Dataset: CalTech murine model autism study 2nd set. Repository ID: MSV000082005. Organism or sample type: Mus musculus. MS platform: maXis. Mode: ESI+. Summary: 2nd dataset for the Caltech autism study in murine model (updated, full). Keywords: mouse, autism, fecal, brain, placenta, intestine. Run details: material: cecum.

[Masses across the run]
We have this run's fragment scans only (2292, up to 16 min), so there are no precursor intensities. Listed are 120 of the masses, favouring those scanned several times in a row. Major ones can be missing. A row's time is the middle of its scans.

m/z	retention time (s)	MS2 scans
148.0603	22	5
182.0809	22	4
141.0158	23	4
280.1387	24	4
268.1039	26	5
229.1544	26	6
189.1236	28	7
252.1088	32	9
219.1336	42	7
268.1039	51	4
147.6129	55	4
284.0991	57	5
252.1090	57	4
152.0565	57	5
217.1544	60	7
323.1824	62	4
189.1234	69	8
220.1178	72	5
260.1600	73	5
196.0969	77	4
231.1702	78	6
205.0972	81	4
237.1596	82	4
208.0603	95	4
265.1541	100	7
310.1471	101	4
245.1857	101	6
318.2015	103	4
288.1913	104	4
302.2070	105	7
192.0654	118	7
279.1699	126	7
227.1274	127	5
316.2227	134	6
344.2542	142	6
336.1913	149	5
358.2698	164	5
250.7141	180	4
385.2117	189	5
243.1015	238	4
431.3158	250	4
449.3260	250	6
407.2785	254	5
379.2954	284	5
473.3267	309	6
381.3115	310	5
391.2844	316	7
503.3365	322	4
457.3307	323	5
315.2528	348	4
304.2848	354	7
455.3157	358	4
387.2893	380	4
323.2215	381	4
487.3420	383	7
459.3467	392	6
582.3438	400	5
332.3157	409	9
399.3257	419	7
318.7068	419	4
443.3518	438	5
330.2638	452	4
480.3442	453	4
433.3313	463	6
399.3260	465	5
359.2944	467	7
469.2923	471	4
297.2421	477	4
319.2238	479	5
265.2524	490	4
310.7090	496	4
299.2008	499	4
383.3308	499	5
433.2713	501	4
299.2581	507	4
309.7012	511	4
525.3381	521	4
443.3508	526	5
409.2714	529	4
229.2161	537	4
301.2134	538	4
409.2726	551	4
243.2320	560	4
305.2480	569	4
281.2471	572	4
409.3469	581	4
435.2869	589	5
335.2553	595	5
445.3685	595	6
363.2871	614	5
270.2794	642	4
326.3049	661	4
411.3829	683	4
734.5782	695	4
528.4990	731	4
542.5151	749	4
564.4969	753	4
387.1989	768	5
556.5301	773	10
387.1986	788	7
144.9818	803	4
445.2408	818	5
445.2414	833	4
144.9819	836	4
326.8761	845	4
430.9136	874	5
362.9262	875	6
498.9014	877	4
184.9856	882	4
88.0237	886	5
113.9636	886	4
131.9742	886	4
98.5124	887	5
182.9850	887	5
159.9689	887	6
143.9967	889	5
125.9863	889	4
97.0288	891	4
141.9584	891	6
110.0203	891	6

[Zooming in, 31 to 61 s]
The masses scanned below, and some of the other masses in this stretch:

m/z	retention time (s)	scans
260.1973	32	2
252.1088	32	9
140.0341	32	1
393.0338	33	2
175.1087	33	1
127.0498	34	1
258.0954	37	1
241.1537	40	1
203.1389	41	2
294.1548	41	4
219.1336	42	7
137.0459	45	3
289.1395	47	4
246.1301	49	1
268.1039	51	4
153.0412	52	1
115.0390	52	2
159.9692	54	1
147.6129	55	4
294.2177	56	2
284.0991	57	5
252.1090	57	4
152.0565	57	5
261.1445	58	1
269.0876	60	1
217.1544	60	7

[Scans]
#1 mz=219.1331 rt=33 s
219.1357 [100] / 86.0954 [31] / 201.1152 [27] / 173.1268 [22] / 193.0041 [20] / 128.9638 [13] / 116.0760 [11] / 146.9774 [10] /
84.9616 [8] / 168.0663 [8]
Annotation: Tentative composition C9H19N2O4+. This scan alone may not settle the call.

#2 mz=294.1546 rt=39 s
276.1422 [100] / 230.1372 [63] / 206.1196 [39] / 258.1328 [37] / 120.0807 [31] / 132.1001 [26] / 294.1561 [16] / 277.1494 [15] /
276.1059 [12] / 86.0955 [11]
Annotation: Ion C12H24NO7+, likely [M+H]+ of C12H23NO7; structure open.
Peaks: 86.0955 C5H12N+; 120.0807 C8H10N+; 230.1372 C11H20NO4+ (CH2O2 + H2O lost); 258.1328 C12H20NO5+ (2 H2O lost); 276.1422 C12H22NO6+ (H2O lost); 294.1561 C12H24NO7+ (precursor)

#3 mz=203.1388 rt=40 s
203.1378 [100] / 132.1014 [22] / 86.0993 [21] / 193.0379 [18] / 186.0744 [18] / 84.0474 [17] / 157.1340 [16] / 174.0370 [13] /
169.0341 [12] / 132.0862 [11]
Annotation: Ion C9H19N2O3+, likely [M+H]+ of C9H18N2O3; structure open.

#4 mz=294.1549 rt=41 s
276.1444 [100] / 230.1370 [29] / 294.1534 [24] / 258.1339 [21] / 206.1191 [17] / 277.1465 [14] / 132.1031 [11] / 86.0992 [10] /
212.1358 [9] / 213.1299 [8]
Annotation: Ion C12H24NO7+, likely [M+H]+ of C12H23NO7; structure open.
Peaks: 132.1031 C6H14NO2+; 230.1370 C11H20NO4+ (CH2O2 + H2O lost); 258.1339 C12H20NO5+ (2 H2O lost); 276.1444 C12H22NO6+ (H2O lost); 294.1534 C12H24NO7+ (precursor)

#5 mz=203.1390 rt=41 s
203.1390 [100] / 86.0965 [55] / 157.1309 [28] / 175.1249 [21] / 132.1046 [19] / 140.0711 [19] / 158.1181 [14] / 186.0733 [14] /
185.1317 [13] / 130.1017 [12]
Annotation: Ion C9H19N2O3+, likely [M+H]+ of C9H18N2O3; structure open.

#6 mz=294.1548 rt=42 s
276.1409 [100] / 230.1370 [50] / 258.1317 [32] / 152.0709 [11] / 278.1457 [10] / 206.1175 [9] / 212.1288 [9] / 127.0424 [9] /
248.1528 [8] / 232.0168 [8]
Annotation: Ion C12H24NO7+, likely [M+H]+ of C12H23NO7; structure open.

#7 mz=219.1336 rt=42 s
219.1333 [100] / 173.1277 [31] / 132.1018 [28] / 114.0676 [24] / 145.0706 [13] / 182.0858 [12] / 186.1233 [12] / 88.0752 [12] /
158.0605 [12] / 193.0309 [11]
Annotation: Ion C9H19N2O4+, likely [M+H]+ of C9H18N2O4; structure open.

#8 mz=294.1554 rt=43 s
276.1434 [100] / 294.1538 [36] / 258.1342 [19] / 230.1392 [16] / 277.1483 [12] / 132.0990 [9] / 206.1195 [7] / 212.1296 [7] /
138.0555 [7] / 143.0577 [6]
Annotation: Ion C12H24NO7+, likely [M+H]+ of C12H23NO7; structure open.
Peaks: 138.0555 C7H8NO2+; 212.1296 C11H18NO3+; 230.1392 C11H20NO4+ (CH2O2 + H2O lost); 258.1342 C12H20NO5+ (2 H2O lost); 276.1434 C12H22NO6+ (H2O lost); 294.1538 C12H24NO7+ (precursor)

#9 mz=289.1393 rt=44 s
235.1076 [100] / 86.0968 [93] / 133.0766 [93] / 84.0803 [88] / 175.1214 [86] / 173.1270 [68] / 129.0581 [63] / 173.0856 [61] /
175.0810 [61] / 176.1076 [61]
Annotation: Tentative composition C12H21N2O6+. This scan alone may not settle the call.

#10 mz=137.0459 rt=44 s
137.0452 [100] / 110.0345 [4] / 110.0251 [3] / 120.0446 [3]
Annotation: Tentative composition C5H5N4O+. This scan alone may not settle the call.

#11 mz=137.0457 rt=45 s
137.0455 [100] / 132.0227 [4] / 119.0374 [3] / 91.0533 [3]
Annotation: Tentative composition C5H5N4O+.

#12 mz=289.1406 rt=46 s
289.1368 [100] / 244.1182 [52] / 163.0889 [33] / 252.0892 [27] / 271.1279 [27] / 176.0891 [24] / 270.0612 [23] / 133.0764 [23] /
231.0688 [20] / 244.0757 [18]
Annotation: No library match. Ranked ion formulas (unconfirmed): C13H25N2OS2+ 0.09. Neutral losses: CH3NO to 244.1182.

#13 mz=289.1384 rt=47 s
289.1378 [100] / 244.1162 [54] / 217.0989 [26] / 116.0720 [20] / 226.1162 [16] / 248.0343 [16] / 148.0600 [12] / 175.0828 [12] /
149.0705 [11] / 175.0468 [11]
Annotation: Tentative composition C12H21N2O6+. This scan alone may not settle the call.

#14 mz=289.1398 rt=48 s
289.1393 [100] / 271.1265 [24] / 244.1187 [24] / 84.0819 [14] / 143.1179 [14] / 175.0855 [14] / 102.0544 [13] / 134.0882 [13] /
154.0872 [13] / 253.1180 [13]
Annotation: Ion C12H21N2O6+, likely [M+H]+ of C12H20N2O6; structure open.

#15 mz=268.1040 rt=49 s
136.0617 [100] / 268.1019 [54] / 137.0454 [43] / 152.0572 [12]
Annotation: [M+H]+ of C10H13N5O4, probably Adenosine, Nc1ncnc2c1ncn2C1OC(CO)C(O)C1O. Class: Purine nucleosides.
Peaks: 136.0617 C5H6N5+ protonated adenine; 137.0454 C5H5N4O+; 152.0572 C5H6N5O+; 268.1019 C10H14N5O4+ (precursor)
Possible structures for C10H13N5O4 [M+H]+ (probability): Adenosine, Nc1ncnc2c1ncn2C1OC(CO)C(O)C1O (0.77); other (0.23)

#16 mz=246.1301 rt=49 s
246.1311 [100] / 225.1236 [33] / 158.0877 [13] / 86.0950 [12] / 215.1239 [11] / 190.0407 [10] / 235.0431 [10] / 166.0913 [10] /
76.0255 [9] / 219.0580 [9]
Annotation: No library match. Formula: undetermined.

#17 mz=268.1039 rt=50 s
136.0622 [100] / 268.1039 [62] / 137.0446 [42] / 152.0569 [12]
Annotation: [M+H]+ of C10H13N5O4, probably Adenosine, Nc1ncnc2c1ncn2C1OC(CO)C(O)C1O. Class: Purine nucleosides.
Peaks: 136.0622 C5H6N5+ protonated adenine; 137.0446 C5H5N4O+; 152.0569 C5H6N5O+; 268.1039 C10H14N5O4+ (precursor)
Possible structures for C10H13N5O4 [M+H]+ (probability): Adenosine, Nc1ncnc2c1ncn2C1OC(CO)C(O)C1O (0.77); other (0.23)

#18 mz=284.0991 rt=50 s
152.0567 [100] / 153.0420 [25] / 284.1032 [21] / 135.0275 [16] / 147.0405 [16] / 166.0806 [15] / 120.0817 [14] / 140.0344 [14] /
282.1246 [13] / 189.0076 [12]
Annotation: Ion C10H14N5O5+, likely [M+H]+ of C10H13N5O5; structure open.
Peaks: 120.0817 C8H10N+; 140.0344 C6H6NO3+; 147.0405 C4H7N2O4+; 152.0567 C5H6N5O+
Possible structures for C10H13N5O5 [M+H]+ (probability): Guanosine, Nc1nc2c(ncn2C2OC(CO)C(O)C2O)c(=O)[nH]1 (0.16); O=c1[nH]c(NC2OCC(O)C(O)C2O)nc2nc[nH]c12 (0.07); Nc1nc2c(ncn2CC2OC(O)C(O)C2O)c(=O)[nH]1 (0.07); Crotonoside, Nc1nc(O)nc2c1ncn2C1OC(CO)C(O)C1O (0.06); O=c1[nH]c(NC2OC(CO)C(O)C2O)nc2nc[nH]c12 (0.03); other (0.61)

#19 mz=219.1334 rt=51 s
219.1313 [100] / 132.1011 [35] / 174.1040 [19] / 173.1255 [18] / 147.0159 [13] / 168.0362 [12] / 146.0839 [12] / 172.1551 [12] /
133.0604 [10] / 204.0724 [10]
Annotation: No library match. Formula: undetermined.

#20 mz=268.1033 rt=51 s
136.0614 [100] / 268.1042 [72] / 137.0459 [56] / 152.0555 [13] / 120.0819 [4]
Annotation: [M+H]+ of C10H13N5O4, probably Adenosine, Nc1ncnc2c1ncn2C1OC(CO)C(O)C1O. Class: Purine nucleosides.
Peaks: 120.0819 C8H10N+; 136.0614 C5H6N5+ protonated adenine; 137.0459 C5H5N4O+; 152.0555 C5H6N5O+; 268.1042 C10H14N5O4+ (precursor)
Possible structures for C10H13N5O4 [M+H]+ (probability): Adenosine, Nc1ncnc2c1ncn2C1OC(CO)C(O)C1O (0.77); other (0.23)

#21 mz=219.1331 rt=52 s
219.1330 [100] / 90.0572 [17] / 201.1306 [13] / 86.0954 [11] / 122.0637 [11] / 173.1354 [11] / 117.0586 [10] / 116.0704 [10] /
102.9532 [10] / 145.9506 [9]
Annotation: Ion formula C9H19N2O4+; adduct and structure open. This scan alone may not settle the call.

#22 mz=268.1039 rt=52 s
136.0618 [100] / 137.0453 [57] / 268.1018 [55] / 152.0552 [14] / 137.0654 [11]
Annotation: [M+H]+ of C10H13N5O4, probably Adenosine, Nc1ncnc2c1ncn2C1OC(CO)C(O)C1O. Class: Purine nucleosides.
Peaks: 136.0618 C5H6N5+ protonated adenine; 137.0453 C5H5N4O+; 268.1018 C10H14N5O4+ (precursor)
Possible structures for C10H13N5O4 [M+H]+ (probability): Adenosine, Nc1ncnc2c1ncn2C1OC(CO)C(O)C1O (0.77); other (0.23)

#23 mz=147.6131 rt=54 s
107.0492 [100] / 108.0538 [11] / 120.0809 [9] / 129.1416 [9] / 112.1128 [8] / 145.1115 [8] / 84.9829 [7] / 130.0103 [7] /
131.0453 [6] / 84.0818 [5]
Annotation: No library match. Formula: undetermined.

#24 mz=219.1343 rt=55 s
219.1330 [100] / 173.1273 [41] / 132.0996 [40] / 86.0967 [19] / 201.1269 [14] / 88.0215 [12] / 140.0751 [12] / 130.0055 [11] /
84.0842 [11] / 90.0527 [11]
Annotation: Ion C9H19N2O4+, likely [M+H]+ of C9H18N2O4; structure open.

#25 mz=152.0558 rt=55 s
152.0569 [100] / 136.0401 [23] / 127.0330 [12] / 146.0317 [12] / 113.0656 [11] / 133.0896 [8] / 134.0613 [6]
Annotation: Tentative composition C5H6N5O+. This scan alone may not settle the call.

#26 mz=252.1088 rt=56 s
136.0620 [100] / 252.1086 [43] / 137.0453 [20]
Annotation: Tentatively Deoxyadenosine, Nc1ncnc2c1ncn2C1CC(O)C(CO)O1 (C10H13N5O3, [M+H]+).
Peaks: 136.0620 C5H6N5+; 137.0453 C5H5N4O+; 252.1086 C10H14N5O3+ (precursor)
Possible structures for C10H13N5O3 [M+H]+ (probability): Deoxyadenosine, Nc1ncnc2c1ncn2C1CC(O)C(CO)O1 (0.60); 5'-deoxyadenosine, CC1OC(n2cnc3c(N)ncnc32)C(O)C1O (0.04); cordycepin, Nc1ncnc2c1ncn2C1OC(CO)CC1O (0.04); other (0.32)

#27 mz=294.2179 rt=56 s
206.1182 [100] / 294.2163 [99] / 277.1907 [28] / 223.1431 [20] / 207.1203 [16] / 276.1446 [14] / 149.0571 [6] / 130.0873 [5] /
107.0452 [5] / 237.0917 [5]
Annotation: Ion C16H28N3O2+, likely [M+H]+ of C16H27N3O2; structure open. This scan alone may not settle the call.
Peaks: 130.0873 C6H12NO2+; 206.1182 C12H16NO2+ (C4H12N2 lost); 223.1431 C12H19N2O2+ (C4H9N lost); 277.1907 C16H25N2O2+ (NH3 lost); 294.2163 C16H28N3O2+ (precursor)

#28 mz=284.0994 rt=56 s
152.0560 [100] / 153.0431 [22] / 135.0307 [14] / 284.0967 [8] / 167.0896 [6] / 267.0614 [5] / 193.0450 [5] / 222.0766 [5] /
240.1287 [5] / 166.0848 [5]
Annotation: [M+H]+ of C10H13N5O5; probably Guanosine, Nc1nc2c(ncn2C2OC(CO)C(O)C2O)c(=O)[nH]1 or a near isomer.
Peaks: 135.0307 C5H3N4O+; 153.0431 C7H7NO3+•; 284.0967 C10H14N5O5+ (precursor)
Possible structures for C10H13N5O5 [M+H]+ (probability): Guanosine, Nc1nc2c(ncn2C2OC(CO)C(O)C2O)c(=O)[nH]1 (0.16); Crotonoside, Nc1nc(O)nc2c1ncn2C1OC(CO)C(O)C1O (0.08); O=c1[nH]c(NC2OCC(O)C(O)C2O)nc2nc[nH]c12 (0.06); Nc1nc2c(ncn2CC2OC(O)C(O)C2O)c(=O)[nH]1 (0.05); 7-beta-Ribofuranosylguanine, Nc1nc2ncn(C3OC(CO)C(O)C3O)c2c(=O)[nH]1 (0.04); other (0.61)

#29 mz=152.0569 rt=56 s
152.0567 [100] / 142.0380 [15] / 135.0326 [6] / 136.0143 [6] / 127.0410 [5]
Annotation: Tentative composition C5H6N5O+.

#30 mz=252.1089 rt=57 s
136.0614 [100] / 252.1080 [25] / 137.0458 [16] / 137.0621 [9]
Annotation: Tentatively Deoxyadenosine, Nc1ncnc2c1ncn2C1CC(O)C(CO)O1 (C10H13N5O3, [M+H]+).
Peaks: 136.0614 C5H6N5+; 137.0458 C5H5N4O+; 252.1080 C10H14N5O3+ (precursor)
Possible structures for C10H13N5O3 [M+H]+ (probability): Deoxyadenosine, Nc1ncnc2c1ncn2C1CC(O)C(CO)O1 (0.60); 5'-deoxyadenosine, CC1OC(n2cnc3c(N)ncnc32)C(O)C1O (0.04); cordycepin, Nc1ncnc2c1ncn2C1OC(CO)CC1O (0.04); other (0.32)

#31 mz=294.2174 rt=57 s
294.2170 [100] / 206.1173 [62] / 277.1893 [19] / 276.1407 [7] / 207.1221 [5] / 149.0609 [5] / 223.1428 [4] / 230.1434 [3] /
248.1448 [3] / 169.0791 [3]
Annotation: Ion C16H28N3O2+, likely [M+H]+ of C16H27N3O2; structure open.
Peaks: 149.0609 C9H9O2+; 206.1173 C12H16NO2+ (C4H12N2 lost); 223.1428 C12H19N2O2+ (C4H9N lost); 277.1893 C16H25N2O2+ (NH3 lost); 294.2170 C16H28N3O2+ (precursor)

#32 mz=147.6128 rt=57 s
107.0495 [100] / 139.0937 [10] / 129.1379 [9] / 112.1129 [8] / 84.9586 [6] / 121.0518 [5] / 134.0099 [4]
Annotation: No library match. Formula: undetermined.

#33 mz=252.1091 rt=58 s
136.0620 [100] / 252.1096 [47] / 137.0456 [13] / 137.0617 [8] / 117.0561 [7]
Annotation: Tentatively Deoxyadenosine, Nc1ncnc2c1ncn2C1CC(O)C(CO)O1 (C10H13N5O3, [M+H]+).
Peaks: 136.0620 C5H6N5+; 137.0456 C5H5N4O+; 252.1096 C10H14N5O3+ (precursor)
Possible structures for C10H13N5O3 [M+H]+ (probability): Deoxyadenosine, Nc1ncnc2c1ncn2C1CC(O)C(CO)O1 (0.60); 5'-deoxyadenosine, CC1OC(n2cnc3c(N)ncnc32)C(O)C1O (0.04); cordycepin, Nc1ncnc2c1ncn2C1OC(CO)CC1O (0.04); other (0.32)

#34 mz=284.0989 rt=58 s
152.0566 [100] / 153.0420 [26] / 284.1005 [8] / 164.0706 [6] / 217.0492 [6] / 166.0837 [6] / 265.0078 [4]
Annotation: Ion C10H14N5O5+, likely [M+H]+ of C10H13N5O5; structure open. Class: Purine nucleosides.
Peaks: 152.0566 C5H6N5O+; 284.1005 C10H14N5O5+ (precursor)

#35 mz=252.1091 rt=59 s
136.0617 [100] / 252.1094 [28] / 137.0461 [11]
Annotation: Tentatively Deoxyadenosine, Nc1ncnc2c1ncn2C1CC(O)C(CO)O1 (C10H13N5O3, [M+H]+).
Peaks: 136.0617 C5H6N5+; 137.0461 C5H5N4O+; 252.1094 C10H14N5O3+ (precursor)
Possible structures for C10H13N5O3 [M+H]+ (probability): Deoxyadenosine, Nc1ncnc2c1ncn2C1CC(O)C(CO)O1 (0.55); 5'-deoxyadenosine, CC1OC(n2cnc3c(N)ncnc32)C(O)C1O (0.05); other (0.40)

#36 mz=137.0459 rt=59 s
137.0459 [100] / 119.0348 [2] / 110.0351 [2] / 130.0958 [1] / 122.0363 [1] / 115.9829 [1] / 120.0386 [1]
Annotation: Ion C5H5N4O+, likely [M+H]+ of C5H4N4O; structure open. This scan alone may not settle the call.
Peaks: 110.0351 C4H4N3O+ (HCN lost); 119.0348 C5H3N4+ (H2O lost); 137.0459 C5H5N4O+ (precursor)
Possible structures for C5H4N4O [M+H]+ (probability): 2-Hydroxypurine, O=c1ncc2[nH]cnc2[nH]1 (0.14); Allopurinol, Oc1ncnc2n[nH]cc12 (0.10); Hypoxanthine, Oc1ncnc2nc[nH]c12 (0.03); other (0.73)

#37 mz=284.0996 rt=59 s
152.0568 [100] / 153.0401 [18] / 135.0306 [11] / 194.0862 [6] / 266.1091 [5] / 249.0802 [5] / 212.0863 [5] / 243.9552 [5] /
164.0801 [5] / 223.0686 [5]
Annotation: Ion C10H14N5O5+, likely [M+H]+ of C10H13N5O5; structure open. Class: Purine nucleosides.
Peaks: 135.0306 C5H3N4O+; 152.0568 C5H6N5O+; 153.0401 C5H5N4O2+

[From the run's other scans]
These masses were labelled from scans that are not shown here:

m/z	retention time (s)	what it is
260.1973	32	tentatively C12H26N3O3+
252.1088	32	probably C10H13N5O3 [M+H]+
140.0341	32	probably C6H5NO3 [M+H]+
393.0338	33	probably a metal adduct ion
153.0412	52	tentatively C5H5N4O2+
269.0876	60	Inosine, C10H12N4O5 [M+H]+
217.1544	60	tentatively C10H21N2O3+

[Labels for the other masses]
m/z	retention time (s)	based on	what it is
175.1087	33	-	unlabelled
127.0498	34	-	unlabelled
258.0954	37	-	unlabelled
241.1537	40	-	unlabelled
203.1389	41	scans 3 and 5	probably C9H18N2O3 [M+H]+
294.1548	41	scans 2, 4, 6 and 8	probably C12H23NO7 [M+H]+
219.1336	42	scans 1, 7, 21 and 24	probably C9H18N2O4 [M+H]+
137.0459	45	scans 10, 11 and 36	probably C5H4N4O [M+H]+
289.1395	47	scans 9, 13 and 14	probably C12H20N2O6 [M+H]+
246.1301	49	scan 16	unlabelled
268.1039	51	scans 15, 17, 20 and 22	likely Adenosine, C10H13N5O4 [M+H]+
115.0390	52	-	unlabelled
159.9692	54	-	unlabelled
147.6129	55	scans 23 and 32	unlabelled
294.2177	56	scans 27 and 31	probably C16H27N3O2 [M+H]+
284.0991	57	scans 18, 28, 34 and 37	likely Guanosine or an isomer, C10H13N5O5 [M+H]+
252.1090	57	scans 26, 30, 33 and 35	tentatively Deoxyadenosine, C10H13N5O3 [M+H]+
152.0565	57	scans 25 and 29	tentatively C5H6N5O+
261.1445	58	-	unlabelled